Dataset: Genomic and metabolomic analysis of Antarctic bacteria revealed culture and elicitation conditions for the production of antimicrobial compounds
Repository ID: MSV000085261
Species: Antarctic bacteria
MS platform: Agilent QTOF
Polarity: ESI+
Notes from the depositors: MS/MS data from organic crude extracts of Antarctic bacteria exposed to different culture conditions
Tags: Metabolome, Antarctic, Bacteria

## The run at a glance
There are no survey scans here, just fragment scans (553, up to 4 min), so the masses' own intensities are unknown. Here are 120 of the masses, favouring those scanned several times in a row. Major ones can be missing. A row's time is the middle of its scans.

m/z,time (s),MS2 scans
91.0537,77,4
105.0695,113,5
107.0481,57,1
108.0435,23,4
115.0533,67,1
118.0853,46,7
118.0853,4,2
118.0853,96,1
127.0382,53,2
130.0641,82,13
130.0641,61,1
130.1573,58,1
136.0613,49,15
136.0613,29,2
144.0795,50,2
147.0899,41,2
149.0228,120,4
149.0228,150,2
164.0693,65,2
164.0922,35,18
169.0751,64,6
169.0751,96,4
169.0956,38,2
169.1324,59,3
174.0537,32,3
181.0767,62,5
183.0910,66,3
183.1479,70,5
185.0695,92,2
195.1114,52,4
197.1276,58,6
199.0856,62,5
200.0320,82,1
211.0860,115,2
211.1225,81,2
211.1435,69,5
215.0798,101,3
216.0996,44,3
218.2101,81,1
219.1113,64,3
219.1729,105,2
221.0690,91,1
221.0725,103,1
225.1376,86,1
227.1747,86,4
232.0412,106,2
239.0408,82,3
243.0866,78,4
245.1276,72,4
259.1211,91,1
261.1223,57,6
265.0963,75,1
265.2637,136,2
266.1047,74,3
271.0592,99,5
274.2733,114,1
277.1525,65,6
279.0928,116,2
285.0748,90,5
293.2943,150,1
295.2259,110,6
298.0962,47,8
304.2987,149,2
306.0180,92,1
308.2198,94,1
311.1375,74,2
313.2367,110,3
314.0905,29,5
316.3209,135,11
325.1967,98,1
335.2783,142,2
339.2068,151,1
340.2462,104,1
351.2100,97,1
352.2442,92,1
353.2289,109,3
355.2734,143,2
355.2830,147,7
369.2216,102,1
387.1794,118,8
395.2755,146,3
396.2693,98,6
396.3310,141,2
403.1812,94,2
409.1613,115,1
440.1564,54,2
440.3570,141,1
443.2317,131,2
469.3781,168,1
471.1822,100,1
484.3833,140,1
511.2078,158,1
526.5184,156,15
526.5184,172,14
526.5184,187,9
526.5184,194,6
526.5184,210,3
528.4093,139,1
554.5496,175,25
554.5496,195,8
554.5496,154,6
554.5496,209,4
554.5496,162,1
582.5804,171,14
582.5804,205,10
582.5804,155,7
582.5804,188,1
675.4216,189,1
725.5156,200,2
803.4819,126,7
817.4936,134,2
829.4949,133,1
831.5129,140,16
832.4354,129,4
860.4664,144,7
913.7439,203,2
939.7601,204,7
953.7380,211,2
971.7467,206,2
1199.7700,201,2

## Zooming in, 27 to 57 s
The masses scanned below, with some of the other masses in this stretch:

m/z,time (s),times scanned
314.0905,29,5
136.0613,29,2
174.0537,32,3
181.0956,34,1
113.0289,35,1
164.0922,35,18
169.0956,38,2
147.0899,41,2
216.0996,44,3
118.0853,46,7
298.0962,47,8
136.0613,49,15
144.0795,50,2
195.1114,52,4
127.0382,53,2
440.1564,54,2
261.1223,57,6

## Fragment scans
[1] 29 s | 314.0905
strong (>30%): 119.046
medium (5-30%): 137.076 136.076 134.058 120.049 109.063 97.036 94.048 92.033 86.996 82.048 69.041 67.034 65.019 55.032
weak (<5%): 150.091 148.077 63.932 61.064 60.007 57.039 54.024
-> Likely formula C11H15N5O4S ([M+H]+, ion C11H16N5O4S+). This scan alone may not settle the call.
Fragment ions: 148.077 C9H10NO+; 136.076 C8H10NO+; 119.046 C3H7N2O3+; 109.063 C7H9O+; 94.048 C2H8NO3+; 92.033 C2H6NO3+
Possible structures for C11H15N5O4S [M+H]+ (probability): 5'-Deoxy-5'-(methylsulfinyl)adenosine, C[S+]([O-])CC1OC(n2cnc3c(N)ncnc32)C(O)C1O, p=19%; other, p=81%

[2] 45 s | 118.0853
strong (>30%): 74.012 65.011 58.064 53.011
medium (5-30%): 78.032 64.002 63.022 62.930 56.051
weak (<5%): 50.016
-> Best ion formula, uncertain: C5H12NO2+. Much of the strong signal is not assigned to this ion.

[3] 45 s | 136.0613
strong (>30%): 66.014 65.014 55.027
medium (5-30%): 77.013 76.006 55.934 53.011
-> Ion formula C5H6N5+; adduct and structure open. This scan alone may not settle the call.
Fragment ions: 77.013 C4HN2+; 65.014 C3HN2+

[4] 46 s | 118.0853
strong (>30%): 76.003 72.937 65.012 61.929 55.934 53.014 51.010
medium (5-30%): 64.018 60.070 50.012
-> Best ion formula, uncertain: C5H12NO2+. Much of the strong signal is not assigned to this ion.

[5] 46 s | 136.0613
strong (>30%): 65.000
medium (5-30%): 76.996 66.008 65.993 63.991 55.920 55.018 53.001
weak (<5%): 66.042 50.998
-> Ion formula C5H6N5+; adduct and structure open. This scan alone may not settle the call. Much of the strong signal is not assigned to this ion.

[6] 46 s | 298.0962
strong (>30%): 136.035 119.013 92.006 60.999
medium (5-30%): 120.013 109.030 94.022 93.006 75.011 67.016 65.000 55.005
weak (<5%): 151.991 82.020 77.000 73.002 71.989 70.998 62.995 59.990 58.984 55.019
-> [M+H]+ of C11H15N5O3S, probably 5'-methylthioadenosine, CSCC1OC(n2cnc3c(N)ncnc32)C(O)C1O. Likely class: 5'-deoxyribonucleosides. This scan alone may not settle the call.
Possible structures for C11H15N5O3S [M+H]+ (probability): 5'-methylthioadenosine, CSCC1OC(n2cnc3c(N)ncnc32)C(O)C1O, p=77%; other, p=23%

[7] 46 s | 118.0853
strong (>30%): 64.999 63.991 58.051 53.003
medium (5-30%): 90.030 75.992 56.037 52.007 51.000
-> Best ion formula, uncertain: C5H12NO2+. This scan alone may not settle the call. Much of the strong signal is not assigned to this ion.

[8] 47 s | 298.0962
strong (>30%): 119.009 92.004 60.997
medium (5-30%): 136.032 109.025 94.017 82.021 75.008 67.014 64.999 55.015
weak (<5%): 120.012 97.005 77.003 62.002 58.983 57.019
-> Likely formula C11H15N5O3S ([M+H]+, ion C11H16N5O3S+). Likely class: 5'-deoxyribonucleosides. This scan alone may not settle the call.
Fragment ions: 75.008 C2H3O3+
Possible structures for C11H15N5O3S [M+H]+ (probability): 5'-methylthioadenosine, CSCC1OC(n2cnc3c(N)ncnc32)C(O)C1O, p=48%; other, p=52%

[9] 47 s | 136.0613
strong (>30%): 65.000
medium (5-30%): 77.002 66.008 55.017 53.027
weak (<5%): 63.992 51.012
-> Ion formula C5H6N5+; adduct and structure open. This scan alone may not settle the call. Much of the strong signal is not assigned to this ion.

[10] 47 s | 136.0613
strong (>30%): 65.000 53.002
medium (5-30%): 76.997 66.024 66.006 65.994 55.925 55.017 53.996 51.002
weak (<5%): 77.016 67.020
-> Ion formula C5H6N5+; adduct and structure open. This scan alone may not settle the call. Much of the strong signal is not assigned to this ion.

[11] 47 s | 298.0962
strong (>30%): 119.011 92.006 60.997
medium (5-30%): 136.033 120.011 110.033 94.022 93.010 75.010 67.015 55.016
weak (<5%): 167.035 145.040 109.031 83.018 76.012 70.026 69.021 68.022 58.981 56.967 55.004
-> [M+H]+ of C11H15N5O3S, probably 5'-methylthioadenosine, CSCC1OC(n2cnc3c(N)ncnc32)C(O)C1O. Likely class: 5'-deoxyribonucleosides. This scan alone may not settle the call.
Fragment ions: 145.040 C8H5N2O+; 120.011 C3H6NO2S+; 110.033 C4H4N3O+
Possible structures for C11H15N5O3S [M+H]+ (probability): 5'-methylthioadenosine, CSCC1OC(n2cnc3c(N)ncnc32)C(O)C1O, p=77%; other, p=23%

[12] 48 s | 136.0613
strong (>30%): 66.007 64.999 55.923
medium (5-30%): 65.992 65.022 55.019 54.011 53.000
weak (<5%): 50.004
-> Ion formula C5H6N5+; adduct and structure open. This scan alone may not settle the call. Much of the strong signal is not assigned to this ion.

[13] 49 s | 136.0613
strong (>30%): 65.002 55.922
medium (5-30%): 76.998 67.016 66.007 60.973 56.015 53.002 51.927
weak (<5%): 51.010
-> Ion formula C5H6N5+; adduct and structure open. This scan alone may not settle the call. Much of the strong signal is not assigned to this ion.

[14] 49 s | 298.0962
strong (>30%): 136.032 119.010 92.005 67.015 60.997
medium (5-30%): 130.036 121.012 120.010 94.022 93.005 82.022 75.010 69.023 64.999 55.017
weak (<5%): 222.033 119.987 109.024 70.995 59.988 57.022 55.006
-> Likely formula C11H15N5O3S ([M+H]+, ion C11H16N5O3S+). This scan alone may not settle the call.
Fragment ions: 222.033 C9H8N3O2S+; 55.017 C3H3O+
Possible structures for C11H15N5O3S [M+H]+ (probability): 5'-methylthioadenosine, CSCC1OC(n2cnc3c(N)ncnc32)C(O)C1O, p=48%; other, p=52%

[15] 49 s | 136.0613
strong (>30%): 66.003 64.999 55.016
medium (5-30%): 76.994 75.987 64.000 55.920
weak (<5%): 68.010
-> Ion formula C5H6N5+; adduct and structure open. This scan alone may not settle the call. Much of the strong signal is not assigned to this ion.

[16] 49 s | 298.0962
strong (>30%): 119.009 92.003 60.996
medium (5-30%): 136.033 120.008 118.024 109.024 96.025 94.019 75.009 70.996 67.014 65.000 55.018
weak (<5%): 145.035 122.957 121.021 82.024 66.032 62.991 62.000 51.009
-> Ion formula C11H16N5O3S+; adduct and structure open. Likely class: 5'-deoxyribonucleosides. This scan alone may not settle the call.
Fragment ions: 75.009 C2H3O3+; 70.996 C3H3S+; 55.018 C3H3O+

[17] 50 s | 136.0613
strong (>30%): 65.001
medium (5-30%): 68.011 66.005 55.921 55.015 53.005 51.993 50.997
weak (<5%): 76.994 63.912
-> Ion formula C5H6N5+; adduct and structure open. This scan alone may not settle the call. Much of the strong signal is not assigned to this ion.

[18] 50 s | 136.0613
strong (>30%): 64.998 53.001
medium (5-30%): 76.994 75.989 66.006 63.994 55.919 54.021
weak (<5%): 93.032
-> Ion formula C5H6N5+; adduct and structure open. This scan alone may not settle the call. Much of the strong signal is not assigned to this ion.

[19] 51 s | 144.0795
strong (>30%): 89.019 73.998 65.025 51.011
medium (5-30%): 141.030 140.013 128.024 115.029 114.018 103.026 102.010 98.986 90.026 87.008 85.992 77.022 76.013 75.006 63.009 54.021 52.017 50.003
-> Ion formula C10H10N+; adduct and structure open. This scan alone may not settle the call.

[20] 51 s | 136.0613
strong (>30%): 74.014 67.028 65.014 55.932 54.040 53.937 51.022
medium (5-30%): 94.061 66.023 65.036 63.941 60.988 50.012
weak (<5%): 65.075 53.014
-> Ion formula C5H6N5+; adduct and structure open. Much of the strong signal is not assigned to this ion.

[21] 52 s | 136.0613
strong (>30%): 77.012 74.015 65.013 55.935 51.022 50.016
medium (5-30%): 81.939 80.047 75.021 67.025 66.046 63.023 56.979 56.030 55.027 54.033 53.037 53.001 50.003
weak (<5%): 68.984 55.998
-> Ion formula C5H6N5+; adduct and structure open.

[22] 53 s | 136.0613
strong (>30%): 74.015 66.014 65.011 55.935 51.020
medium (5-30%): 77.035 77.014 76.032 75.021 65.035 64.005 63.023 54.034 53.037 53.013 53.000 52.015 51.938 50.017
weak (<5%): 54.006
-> Best ion formula, uncertain: C5H6N5+. Much of the strong signal is not assigned to this ion.

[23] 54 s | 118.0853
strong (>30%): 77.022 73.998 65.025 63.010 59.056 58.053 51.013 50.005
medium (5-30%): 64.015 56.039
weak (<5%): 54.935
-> Best ion formula, uncertain: C5H12NO2+. Much of the strong signal is not assigned to this ion.

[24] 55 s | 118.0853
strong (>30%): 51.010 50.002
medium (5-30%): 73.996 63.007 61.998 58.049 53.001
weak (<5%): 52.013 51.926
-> Best ion formula, uncertain: C5H12NO2+.

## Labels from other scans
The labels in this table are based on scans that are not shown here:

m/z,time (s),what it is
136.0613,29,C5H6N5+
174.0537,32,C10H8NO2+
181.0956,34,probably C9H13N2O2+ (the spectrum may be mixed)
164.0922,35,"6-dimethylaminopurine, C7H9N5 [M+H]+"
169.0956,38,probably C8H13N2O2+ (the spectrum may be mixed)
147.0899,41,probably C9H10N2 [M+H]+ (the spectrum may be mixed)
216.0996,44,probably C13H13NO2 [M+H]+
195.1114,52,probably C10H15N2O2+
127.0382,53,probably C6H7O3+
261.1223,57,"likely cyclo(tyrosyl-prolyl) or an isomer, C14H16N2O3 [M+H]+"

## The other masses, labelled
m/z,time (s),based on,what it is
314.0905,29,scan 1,probably C11H15N5O4S [M+H]+
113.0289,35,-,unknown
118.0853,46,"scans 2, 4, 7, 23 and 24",tentatively C5H12NO2+ (the spectrum may be mixed)
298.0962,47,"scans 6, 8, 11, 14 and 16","likely 5'-methylthioadenosine, C11H15N5O3S [M+H]+"
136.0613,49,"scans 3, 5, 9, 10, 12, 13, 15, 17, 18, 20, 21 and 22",probably C5H6N5+
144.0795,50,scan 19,probably C10H10N+
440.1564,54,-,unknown